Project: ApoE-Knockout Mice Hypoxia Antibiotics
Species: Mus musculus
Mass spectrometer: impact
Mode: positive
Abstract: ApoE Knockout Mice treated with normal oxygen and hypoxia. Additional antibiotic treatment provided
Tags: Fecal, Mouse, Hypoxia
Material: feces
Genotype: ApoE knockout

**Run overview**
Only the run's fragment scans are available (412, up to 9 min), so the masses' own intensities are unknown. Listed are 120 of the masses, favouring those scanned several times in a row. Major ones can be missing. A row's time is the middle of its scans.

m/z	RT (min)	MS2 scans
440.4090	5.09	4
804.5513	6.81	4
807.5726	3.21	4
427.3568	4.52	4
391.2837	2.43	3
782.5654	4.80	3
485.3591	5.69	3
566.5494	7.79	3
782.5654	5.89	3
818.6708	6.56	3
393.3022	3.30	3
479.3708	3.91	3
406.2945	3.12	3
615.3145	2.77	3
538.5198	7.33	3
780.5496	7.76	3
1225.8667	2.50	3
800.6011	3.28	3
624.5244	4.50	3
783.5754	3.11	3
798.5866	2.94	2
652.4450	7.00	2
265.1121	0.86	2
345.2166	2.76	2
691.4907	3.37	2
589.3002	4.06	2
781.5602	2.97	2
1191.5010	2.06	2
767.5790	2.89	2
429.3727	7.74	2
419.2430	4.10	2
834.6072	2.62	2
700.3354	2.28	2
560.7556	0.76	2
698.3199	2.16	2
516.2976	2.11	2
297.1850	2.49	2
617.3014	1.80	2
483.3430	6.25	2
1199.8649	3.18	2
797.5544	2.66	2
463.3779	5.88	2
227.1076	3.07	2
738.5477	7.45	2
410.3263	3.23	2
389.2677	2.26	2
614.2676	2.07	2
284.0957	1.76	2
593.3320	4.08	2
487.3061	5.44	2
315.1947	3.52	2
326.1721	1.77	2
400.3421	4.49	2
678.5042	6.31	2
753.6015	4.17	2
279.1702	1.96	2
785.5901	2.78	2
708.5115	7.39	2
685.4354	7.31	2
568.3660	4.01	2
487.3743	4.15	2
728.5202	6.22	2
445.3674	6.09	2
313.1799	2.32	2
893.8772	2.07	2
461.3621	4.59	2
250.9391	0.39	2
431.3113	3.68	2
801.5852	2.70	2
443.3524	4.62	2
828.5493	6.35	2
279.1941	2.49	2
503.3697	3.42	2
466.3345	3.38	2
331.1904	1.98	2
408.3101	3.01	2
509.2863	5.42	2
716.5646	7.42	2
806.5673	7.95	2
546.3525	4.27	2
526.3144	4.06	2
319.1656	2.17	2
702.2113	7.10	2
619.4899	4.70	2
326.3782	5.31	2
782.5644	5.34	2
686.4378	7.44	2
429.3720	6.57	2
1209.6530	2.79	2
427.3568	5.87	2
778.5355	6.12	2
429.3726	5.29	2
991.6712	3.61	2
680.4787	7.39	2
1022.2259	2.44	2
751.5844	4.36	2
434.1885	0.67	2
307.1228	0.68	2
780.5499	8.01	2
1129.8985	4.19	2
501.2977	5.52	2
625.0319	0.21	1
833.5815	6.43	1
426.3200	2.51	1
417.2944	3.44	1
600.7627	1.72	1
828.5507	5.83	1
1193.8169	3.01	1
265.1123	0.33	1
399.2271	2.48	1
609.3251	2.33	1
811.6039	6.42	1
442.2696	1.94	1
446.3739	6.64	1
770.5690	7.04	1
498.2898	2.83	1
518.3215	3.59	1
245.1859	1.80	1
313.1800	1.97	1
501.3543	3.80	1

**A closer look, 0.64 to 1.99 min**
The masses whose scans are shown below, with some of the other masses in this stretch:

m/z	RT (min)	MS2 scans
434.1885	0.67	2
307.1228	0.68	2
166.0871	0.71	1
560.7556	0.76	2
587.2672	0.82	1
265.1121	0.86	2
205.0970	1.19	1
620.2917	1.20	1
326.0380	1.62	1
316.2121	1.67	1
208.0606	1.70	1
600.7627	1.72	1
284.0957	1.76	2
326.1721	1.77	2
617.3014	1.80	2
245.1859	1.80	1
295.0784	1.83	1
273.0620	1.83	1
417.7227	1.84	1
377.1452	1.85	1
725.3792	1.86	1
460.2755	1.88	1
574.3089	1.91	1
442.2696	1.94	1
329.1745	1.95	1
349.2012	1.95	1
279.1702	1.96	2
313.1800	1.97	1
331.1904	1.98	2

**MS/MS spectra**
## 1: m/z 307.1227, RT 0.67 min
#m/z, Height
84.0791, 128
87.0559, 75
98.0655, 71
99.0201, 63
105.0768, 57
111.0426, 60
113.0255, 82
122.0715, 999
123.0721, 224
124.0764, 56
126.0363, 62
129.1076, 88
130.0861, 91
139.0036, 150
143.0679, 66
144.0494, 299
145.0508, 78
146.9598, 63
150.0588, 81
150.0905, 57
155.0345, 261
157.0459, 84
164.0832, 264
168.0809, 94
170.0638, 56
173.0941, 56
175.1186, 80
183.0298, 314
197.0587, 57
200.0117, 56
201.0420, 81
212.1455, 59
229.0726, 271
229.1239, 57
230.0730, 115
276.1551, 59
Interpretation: Ion formula probably C14H19N4O2S+.
Fragment ions: 87.0559: C3H7N2O+; 99.0201: C3H3N2O2+; 122.0715: C6H8N3+; 126.0363: C6H8NS+; 130.0861: C6H12NO2+; 144.0494: C6H10NOS+; 150.0588: C5H12NO2S+; 164.0832: C8H10N3O+; 170.0638: C8H12NOS+; 175.1186: C6H15N4O2+; 201.0420: C9H5N4O2+; 229.0726: C11H9N4O2+
Chance of each structure for C14H19N4O2S [M]+: 0.40 CC(=O)OCCc1sc[n+](Cc2cnc(C)nc2N)c1C; 0.04 CC(=O)Nc1ccc(C[n+]2csc(CCO)c2C)c(N)n1; 0.56 none of these

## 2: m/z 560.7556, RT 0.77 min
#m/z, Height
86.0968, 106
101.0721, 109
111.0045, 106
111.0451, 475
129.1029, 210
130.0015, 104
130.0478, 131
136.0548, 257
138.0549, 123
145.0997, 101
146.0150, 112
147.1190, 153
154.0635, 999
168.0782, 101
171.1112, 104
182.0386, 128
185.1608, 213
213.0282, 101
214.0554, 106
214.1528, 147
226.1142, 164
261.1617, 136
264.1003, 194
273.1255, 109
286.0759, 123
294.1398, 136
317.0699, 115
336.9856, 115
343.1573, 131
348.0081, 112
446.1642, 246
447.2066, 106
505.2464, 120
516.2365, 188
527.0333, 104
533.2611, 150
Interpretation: Fragments with one fitting formula: 101.0721 C4H9N2O+, 86.0968 C5H12N+.

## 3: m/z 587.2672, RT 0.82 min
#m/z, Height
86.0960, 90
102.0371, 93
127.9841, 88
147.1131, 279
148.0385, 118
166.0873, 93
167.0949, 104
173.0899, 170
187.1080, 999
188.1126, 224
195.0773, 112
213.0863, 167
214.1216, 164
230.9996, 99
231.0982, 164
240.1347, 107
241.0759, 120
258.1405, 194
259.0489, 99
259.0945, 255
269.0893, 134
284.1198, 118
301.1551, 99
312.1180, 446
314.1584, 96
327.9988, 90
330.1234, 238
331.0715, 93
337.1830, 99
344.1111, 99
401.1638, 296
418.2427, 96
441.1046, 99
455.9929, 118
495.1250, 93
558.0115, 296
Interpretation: Ion C24H39N6O11+, likely [M+H]+ of C24H38N6O11; structure open. Class: Polypeptides. A better scan would help confirm this.
Fragment ions: 86.0960: C5H12N+; 147.1131: C6H15N2O2+; 166.0873: C9H12NO2+; 187.1080: C8H15N2O3+; 195.0773: C9H11N2O3+; 240.1347: C11H18N3O3+; 241.0759: C17H9N2+; 258.1405: C6H20N5O6+; 301.1551: C17H21N2O3+; 330.1234: C8H20N5O9+; 331.0715: C7H15N4O11+; 344.1111: C13H18N3O8+
Chance of each structure for C24H38N6O11 [M+H]+: 0.16 CC(NC(=O)C1CCCN1C(=O)C(C)NC(=O)C(C)NC(=O)C(CCC(=O)O)NC(=O)C(N)CCC(=O)O)C(=O)O (in silico); 0.84 none of these

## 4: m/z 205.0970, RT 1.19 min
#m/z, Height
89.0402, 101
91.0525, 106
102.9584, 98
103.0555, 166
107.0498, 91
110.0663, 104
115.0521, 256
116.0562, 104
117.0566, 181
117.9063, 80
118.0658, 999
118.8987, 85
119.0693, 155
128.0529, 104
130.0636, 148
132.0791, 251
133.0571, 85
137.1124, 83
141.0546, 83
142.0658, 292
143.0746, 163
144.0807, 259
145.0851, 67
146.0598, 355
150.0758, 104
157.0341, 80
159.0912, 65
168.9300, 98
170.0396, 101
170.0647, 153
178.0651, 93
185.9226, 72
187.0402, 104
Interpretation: Tentatively Tryptophan, NC(Cc1c[nH]c2ccccc12)C(=O)O (C11H12N2O2, [M+H]+). Class: Indoles and derivatives.
Fragment ions: 89.0402: C7H5+; 103.0555: C8H7+; 107.0498: C7H7O+ (C4H6N2O lost); 118.0658: C8H8N+ (C3H5NO2 lost); 142.0658: C10H8N+ (CH5NO2 lost); 144.0807: C10H10N+ (CH3NO2 lost); 146.0598: C9H8NO+ (C2H5NO lost); 159.0912: C10H11N2+ (CH2O2 lost)
Chance of each structure for C11H12N2O2 [M+H]+: 0.68 Tryptophan, NC(Cc1c[nH]c2ccccc12)C(=O)O; 0.32 none of these

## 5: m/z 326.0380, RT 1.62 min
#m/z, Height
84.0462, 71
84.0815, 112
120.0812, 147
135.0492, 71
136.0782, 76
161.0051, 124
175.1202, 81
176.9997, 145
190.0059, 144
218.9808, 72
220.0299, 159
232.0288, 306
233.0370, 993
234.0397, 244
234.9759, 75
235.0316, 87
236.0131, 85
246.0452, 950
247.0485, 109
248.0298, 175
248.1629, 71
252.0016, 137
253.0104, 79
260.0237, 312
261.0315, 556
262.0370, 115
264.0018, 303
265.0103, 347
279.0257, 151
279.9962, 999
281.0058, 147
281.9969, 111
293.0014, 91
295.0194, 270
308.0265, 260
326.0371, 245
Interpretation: Likely Urothion, CSc1c(C(O)CO)sc2nc3nc(N)[nH]c(=O)c3nc12 (C11H11N5O3S2, [M+H]+).
Fragment ions: 120.0812: C8H10N+; 220.0299: C8H6N5OS+; 232.0288: C9H6N5OS+ (C2H6O2S lost); 236.0131: C9H6N3O3S+ (C2H6N2S lost); 246.0452: C10H8N5OS+ (CH4O2S lost); 252.0016: C8H6N5OS2+ (C3H6O2 lost); 253.0104: C10H9N2O2S2+ (CH3N3O lost); 260.0237: C10H6N5O2S+; 264.0018: C9H6N5OS2+ from *c1sc2nc3nc(N)[nH]c(=O)c3nc2c1SC; 279.9962: C9H6N5O2S2+ (C2H6O lost); 308.0265: C11H10N5O2S2+ (H2O lost); 326.0371: C11H12N5O3S2+ (precursor)
Chance of each structure for C11H11N5O3S2 [M+H]+: 0.76 Urothion, CSc1c(C(O)CO)sc2nc3nc(N)[nH]c(=O)c3nc12; 0.24 none of these

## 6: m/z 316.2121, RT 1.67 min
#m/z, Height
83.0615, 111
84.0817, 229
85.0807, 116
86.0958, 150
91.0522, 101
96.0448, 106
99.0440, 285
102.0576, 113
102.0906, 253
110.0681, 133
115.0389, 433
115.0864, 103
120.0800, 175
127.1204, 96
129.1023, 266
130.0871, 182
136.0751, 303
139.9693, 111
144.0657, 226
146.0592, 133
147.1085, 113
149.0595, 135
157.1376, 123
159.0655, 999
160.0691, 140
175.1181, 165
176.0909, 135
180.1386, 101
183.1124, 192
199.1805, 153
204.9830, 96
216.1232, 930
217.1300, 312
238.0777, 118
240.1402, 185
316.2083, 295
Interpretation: Tentatively COC(=O)CCC(=O)OCCN1C(C)(C)CC(O)CC1(C)C (C16H29NO5, [M+H]+).
Fragment ions: 84.0817: C5H10N+; 86.0958: C5H12N+; 96.0448: C5H6NO+; 99.0440: C5H7O2+; 102.0906: C5H12NO+; 115.0389: C5H7O3+; 120.0800: C8H10N+; 130.0871: C6H12NO2+; 136.0751: C8H10NO+; 144.0657: C6H10NO3+; 146.0592: C9H8NO+; 149.0595: C9H9O2+; 159.0655: C7H11O4+; 176.0909: C7H14NO4+; 180.1386: C11H18NO+; 216.1232: C10H18NO4+
Chance of each structure for C16H29NO5 [M+H]+: 0.54 COC(=O)CCC(=O)OCCN1C(C)(C)CC(O)CC1(C)C; 0.05 COC(=O)CCC(=O)OCCN1C(C)(C)CCC(O)C1(C)C; 0.41 none of these

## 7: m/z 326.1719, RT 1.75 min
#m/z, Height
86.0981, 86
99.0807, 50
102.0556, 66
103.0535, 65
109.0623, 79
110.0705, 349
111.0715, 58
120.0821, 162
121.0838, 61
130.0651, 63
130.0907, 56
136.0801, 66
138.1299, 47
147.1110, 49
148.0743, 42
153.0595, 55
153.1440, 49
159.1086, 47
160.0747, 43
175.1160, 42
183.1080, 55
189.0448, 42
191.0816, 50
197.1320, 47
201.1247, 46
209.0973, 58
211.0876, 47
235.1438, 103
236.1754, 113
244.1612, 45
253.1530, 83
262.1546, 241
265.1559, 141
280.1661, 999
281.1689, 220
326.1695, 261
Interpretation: Neutral losses: CH2O2 to 280.1661, CH2O2 + H2O to 262.1546. Formula candidates: C15H24N3O5+ 0.51. If right, neutral C15H23N3O5, [M+H]+. Assuming C15H24N3O5+: assigned ions: 280.1661 C14H22N3O3+, 265.1559 C14H21N2O3+, 262.1546 C14H20N3O2+, 253.1530 C13H21N2O3+, 236.1754 C13H22N3O+, 235.1438 C13H19N2O2+, 211.0876 C13H11N2O+, 201.1247 C9H17N2O3+, 191.0816 C10H11N2O2+, 160.0747 C10H10NO+, 130.0651 C9H8N+, 120.0821 C8H10N+, 110.0705 C5H8N3+, 109.0623 C2H9N2O3+, 103.0535 C8H7+, 102.0556 C4H8NO2+, 99.0807 C6H11O+, 86.0981 C5H12N+.

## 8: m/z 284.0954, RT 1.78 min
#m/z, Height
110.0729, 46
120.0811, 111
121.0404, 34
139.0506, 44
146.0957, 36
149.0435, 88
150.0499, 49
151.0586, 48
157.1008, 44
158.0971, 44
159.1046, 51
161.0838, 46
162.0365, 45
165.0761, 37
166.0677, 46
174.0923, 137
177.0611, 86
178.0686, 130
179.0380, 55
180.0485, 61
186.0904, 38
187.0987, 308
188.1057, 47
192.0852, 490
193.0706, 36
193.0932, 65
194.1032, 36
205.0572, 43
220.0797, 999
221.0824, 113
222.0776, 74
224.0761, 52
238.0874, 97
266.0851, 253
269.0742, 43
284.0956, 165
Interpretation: Ion C13H18NO4S+, likely [M+H]+ of C13H17NO4S; structure open.
Fragment ions: 120.0811: C8H10N+; 149.0435: C9H9S+; 151.0586: C9H11S+; 157.1008: C12H13+; 158.0971: C11H12N+; 162.0365: C9H8NS+; 166.0677: C9H12NS+; 174.0923: C11H12NO+; 178.0686: C10H12NS+; 179.0380: C6H11O4S+; 180.0485: C9H10NOS+; 187.0987: C9H15O4+ (C4H3NS lost); 188.1057: C12H14NO+ (CH4O3S lost); 192.0852: C11H14NS+ (C2H4O4 lost); 220.0797: C12H14NOS+ (CH2O2 + H2O lost); 222.0776: C11H12NO4+ (C2H6S lost); 224.0761: C11H14NO2S+ (C2H4O2 lost); 266.0851: C13H16NO3S+ (H2O lost); 284.0956: C13H18NO4S+ (precursor)

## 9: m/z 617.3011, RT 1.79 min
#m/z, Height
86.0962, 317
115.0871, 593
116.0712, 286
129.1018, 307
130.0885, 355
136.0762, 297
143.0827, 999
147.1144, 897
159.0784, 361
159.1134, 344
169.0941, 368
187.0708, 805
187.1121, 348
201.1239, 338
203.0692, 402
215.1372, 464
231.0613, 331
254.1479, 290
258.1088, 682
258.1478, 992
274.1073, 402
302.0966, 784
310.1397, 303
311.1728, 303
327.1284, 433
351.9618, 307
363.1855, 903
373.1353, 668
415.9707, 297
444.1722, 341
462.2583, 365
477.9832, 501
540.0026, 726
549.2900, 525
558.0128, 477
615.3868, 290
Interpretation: Fragments with one fitting formula: 116.0712 C5H10NO2+, 115.0871 C5H11N2O+, 86.0962 C5H12N+.

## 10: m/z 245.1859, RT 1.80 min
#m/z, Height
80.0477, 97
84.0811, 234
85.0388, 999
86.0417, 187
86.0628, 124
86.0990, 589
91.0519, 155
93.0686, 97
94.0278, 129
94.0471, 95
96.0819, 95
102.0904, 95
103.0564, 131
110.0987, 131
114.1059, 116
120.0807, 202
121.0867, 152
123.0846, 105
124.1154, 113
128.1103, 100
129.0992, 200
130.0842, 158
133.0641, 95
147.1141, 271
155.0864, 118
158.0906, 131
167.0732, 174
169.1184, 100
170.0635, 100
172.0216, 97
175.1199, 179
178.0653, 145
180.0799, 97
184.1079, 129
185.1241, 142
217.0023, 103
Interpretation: Fragments with one fitting formula: 96.0819 C6H10N+, 85.0388 C3H5N2O+, 84.0811 C5H10N+.

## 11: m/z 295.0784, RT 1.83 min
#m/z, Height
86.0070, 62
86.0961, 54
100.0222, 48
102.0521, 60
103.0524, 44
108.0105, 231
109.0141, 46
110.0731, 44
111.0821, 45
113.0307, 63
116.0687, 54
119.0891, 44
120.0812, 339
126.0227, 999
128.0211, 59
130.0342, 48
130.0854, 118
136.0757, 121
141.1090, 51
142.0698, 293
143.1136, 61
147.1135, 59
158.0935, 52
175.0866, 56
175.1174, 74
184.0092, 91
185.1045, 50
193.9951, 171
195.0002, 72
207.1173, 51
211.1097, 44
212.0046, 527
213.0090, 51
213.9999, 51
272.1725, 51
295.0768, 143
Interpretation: Ion C10H19N2O4S2+, likely [M+H]+ of C10H18N2O4S2; structure open. A better scan would help confirm this.
Fragment ions: 86.0070: C3H4NS+; 86.0961: C5H12N+; 100.0222: C4H6NS+; 108.0105: C2H6NO2S+; 111.0821: C7H11O+; 119.0891: C6H15S+; 120.0812: C8H10N+; 126.0227: C2H8NO3S+; 130.0854: C6H12NO2+; 136.0757: C8H10NO+; 142.0698: C7H12NS+; 147.1135: C6H15N2O2+; 175.0866: C10H11N2O+; 184.0092: C4H10NO3S2+; 193.9951: C5H8NO3S2+; 207.1173: C8H19N2O2S+ (C2O2S lost); 212.0046: C5H10NO4S2+ (C5H9N lost); 213.9999: C8H8NO2S2+; 295.0768: C10H19N2O4S2+ (precursor)
Chance of each structure for C10H18N2O4S2 [M+H]+: 0.30 CCC(C)C1=NC(C(=O)NCCS(=O)(=O)O)CS1; 0.70 none of these

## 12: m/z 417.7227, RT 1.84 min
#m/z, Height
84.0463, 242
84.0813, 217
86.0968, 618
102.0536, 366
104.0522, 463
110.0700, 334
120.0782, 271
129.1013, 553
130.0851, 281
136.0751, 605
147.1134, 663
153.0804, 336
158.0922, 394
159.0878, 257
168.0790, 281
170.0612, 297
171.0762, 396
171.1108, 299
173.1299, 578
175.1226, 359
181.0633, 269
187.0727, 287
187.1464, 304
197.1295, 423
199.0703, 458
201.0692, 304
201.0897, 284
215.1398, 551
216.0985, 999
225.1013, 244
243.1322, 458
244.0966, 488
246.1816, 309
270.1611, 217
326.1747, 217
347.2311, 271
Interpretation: Fragments with one fitting formula: 86.0968 C5H12N+, 84.0813 C5H10N+.

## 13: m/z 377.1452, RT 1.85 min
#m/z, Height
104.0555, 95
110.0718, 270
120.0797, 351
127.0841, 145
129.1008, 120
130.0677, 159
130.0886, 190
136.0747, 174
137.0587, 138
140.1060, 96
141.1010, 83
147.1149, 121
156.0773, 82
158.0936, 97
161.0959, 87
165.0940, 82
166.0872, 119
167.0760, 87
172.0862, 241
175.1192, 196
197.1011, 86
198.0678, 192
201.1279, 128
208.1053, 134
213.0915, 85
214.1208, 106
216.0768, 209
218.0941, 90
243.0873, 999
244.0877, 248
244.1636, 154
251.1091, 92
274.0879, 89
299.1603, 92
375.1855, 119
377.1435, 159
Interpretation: Tentatively Riboflavin, Cc1cc2nc3c(=O)[nH]c(=O)nc-3n(CC(O)C(O)C(O)CO)c2cc1C (C17H20N4O6, [M+H]+). Class: Pteridines and derivatives.
Fragment ions: 110.0718: C5H8N3+; 120.0797: C8H10N+; 141.1010: C7H13N2O+; 156.0773: C6H10N3O2+; 158.0936: C6H12N3O2+; 161.0959: C11H13O+; 166.0872: C9H12NO2+; 172.0862: C10H10N3+; 175.1192: C6H15N4O2+; 198.0678: C11H8N3O+; 201.1279: C14H17O+; 213.0915: C14H13O2+; 216.0768: C11H10N3O2+; 218.0941: C11H12N3O2+; 244.0877: C16H10N3+; 377.1435: C17H21N4O6+ (precursor)
Chance of each structure for C17H20N4O6 [M+H]+: 0.58 Riboflavin, Cc1cc2nc3c(=O)[nH]c(=O)nc-3n(CC(O)C(O)C(O)CO)c2cc1C; 0.08 Cc1ccc2c(nc3c(=O)[nH]c(=O)nc-3n2CC(O)C(O)C(O)CO)c1C; 0.05 Cc1cc2nc3[nH]c(=O)n(CC(O)C(O)C(O)CO)c(=O)c3nc2cc1C; 0.29 none of these

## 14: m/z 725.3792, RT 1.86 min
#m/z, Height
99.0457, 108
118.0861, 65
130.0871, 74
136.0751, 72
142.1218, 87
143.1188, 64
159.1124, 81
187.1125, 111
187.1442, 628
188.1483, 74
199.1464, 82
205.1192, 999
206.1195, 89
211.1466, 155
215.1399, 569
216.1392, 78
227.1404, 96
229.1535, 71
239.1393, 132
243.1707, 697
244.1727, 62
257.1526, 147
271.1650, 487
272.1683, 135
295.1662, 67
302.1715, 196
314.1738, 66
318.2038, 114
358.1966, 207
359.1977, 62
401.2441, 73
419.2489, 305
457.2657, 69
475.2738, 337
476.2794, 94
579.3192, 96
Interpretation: Fragments with one fitting formula: 118.0861 C5H12NO2+, 99.0457 C5H7O2+.

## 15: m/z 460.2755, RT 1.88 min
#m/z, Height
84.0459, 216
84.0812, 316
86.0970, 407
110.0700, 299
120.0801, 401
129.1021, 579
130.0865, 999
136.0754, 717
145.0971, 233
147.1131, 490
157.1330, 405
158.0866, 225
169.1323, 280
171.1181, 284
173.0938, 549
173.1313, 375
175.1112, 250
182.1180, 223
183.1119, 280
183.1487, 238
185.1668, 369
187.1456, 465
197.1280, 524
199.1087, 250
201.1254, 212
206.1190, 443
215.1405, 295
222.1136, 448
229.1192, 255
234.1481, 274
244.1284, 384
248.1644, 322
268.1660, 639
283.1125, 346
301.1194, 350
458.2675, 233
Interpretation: Fragments with one fitting formula: 171.1181 C13H15+, 86.0970 C5H12N+, 84.0812 C5H10N+, 84.0459 C4H6NO+.

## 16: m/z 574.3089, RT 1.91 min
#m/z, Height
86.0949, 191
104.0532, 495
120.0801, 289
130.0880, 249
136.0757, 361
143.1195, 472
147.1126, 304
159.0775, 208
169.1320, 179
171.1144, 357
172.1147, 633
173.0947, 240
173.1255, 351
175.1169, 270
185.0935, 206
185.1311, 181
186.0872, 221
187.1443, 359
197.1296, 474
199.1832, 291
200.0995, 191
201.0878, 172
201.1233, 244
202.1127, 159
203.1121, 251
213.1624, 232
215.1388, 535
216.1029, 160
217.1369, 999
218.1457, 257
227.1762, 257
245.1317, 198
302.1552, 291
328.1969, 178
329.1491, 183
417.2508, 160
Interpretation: Fragments with one fitting formula: 143.1195 C7H15N2O+, 130.0880 C6H12NO2+.

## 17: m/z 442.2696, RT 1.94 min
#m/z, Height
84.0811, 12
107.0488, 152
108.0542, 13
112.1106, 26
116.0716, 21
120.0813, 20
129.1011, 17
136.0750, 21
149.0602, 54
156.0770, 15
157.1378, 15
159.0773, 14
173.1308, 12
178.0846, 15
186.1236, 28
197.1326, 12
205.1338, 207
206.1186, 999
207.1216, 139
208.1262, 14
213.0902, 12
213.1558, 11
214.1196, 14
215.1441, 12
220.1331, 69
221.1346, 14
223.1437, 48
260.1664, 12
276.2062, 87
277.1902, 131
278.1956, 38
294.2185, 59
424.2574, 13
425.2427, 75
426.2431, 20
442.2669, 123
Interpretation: Ion C25H36N3O4+, likely [M+H]+ of C25H35N3O4; structure open. Class: Phenols.
Fragment ions: 107.0488: C7H7O+; 149.0602: C9H9O2+; 205.1338: C12H17N2O+; 206.1186: C12H16NO2+; 220.1331: C13H18NO2+; 223.1437: C12H19N2O2+; 276.2062: C16H26N3O+; 277.1902: C16H25N2O2+; 294.2185: C16H28N3O2+; 425.2427: C25H33N2O4+ (NH3 lost); 442.2669: C25H36N3O4+ (precursor)
Chance of each structure for C25H35N3O4 [M+H]+: 0.11 NCCCCN(CCCNC(=O)CCc1ccc(O)cc1)C(=O)CCc1ccc(O)cc1 (in silico); 0.05 O=C(CCc1ccc(O)cc1)NCCCCNCCCNC(=O)CCc1ccc(O)cc1 (in silico); 0.84 none of these

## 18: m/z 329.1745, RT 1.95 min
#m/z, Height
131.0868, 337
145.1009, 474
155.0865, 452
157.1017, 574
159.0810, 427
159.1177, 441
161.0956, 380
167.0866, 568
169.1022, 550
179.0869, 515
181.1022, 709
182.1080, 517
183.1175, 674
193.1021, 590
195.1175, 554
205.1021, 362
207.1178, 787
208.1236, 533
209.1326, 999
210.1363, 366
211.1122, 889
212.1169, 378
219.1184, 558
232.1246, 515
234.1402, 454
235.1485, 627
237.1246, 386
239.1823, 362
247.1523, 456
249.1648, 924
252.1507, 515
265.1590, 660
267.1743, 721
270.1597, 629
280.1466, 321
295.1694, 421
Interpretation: Ion formula C20H25O4+; adduct and structure open. A better scan would help confirm this.
Fragment ions: 131.0868: C10H11+; 145.1009: C11H13+; 155.0865: C12H11+; 157.1017: C12H13+; 159.0810: C11H11O+; 159.1177: C12H15+; 161.0956: C11H13O+; 167.0866: C13H11+; 169.1022: C13H13+; 179.0869: C14H11+; 181.1022: C14H13+; 183.1175: C14H15+; 193.1021: C15H13+; 195.1175: C15H15+; 207.1178: C16H15+; 209.1326: C16H17+; 211.1122: C15H15O+; 219.1184: C17H15+; 235.1485: C18H19+ (C2H6O4 lost); 239.1823: C18H23+ (C2H2O4 lost); 249.1648: C19H21+ (CH4O4 lost); 265.1590: C19H21O+ (CH2O2 + H2O lost); 267.1743: C19H23O+ (CH2O3 lost)

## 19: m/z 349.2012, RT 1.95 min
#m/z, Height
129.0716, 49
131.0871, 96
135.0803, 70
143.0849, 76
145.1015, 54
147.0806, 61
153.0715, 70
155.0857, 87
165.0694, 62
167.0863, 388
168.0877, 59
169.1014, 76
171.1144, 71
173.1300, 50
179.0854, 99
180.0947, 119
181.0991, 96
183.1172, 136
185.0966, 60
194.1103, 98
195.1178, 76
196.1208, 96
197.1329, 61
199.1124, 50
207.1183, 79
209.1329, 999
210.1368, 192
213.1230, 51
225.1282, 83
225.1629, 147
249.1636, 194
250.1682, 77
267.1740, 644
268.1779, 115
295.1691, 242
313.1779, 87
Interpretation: Ion formula probably C20H29O5+.
Fragment ions: 129.0716: C10H9+; 131.0871: C10H11+; 135.0803: C9H11O+; 143.0849: C11H11+; 145.1015: C11H13+; 147.0806: C10H11O+; 153.0715: C12H9+; 155.0857: C12H11+; 165.0694: C13H9+; 167.0863: C13H11+; 169.1014: C13H13+; 179.0854: C14H11+; 183.1172: C14H15+; 185.0966: C13H13O+; 197.1329: C15H17+; 199.1124: C14H15O+; 225.1629: C17H21+; 249.1636: C19H21+; 267.1740: C19H23O+; 295.1691: C20H23O2+ (3 H2O lost); 313.1779: C20H25O3+ (2 H2O lost)

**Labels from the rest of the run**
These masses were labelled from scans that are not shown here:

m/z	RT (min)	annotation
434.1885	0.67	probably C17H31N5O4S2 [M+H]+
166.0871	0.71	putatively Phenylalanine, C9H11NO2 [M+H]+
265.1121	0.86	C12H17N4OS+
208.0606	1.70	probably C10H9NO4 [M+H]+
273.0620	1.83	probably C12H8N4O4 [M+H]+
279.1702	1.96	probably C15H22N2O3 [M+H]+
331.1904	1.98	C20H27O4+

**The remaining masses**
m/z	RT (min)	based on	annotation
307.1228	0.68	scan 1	tentatively C14H19N4O2S+
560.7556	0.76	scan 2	not assigned
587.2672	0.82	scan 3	probably C24H38N6O11 [M+H]+
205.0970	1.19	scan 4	tentatively Tryptophan, C11H12N2O2 [M+H]+
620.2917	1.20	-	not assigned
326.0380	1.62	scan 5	likely Urothion, C11H11N5O3S2 [M+H]+
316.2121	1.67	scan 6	tentatively COC(=O)CCC(=O)OCCN1C(C)(C)CC(O)CC1(C)C, C16H29NO5 [M+H]+, usually a lab contaminant
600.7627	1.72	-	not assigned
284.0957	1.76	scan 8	probably C13H17NO4S [M+H]+
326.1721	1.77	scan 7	not assigned
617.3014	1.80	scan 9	not assigned
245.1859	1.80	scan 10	not assigned
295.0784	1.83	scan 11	probably C10H18N2O4S2 [M+H]+
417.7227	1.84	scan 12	not assigned
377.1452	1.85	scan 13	tentatively Riboflavin, C17H20N4O6 [M+H]+
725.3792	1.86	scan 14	not assigned
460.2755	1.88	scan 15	not assigned
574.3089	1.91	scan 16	not assigned
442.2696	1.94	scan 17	probably C25H35N3O4 [M+H]+
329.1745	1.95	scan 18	probably C20H25O4+
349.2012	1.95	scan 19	tentatively C20H29O5+
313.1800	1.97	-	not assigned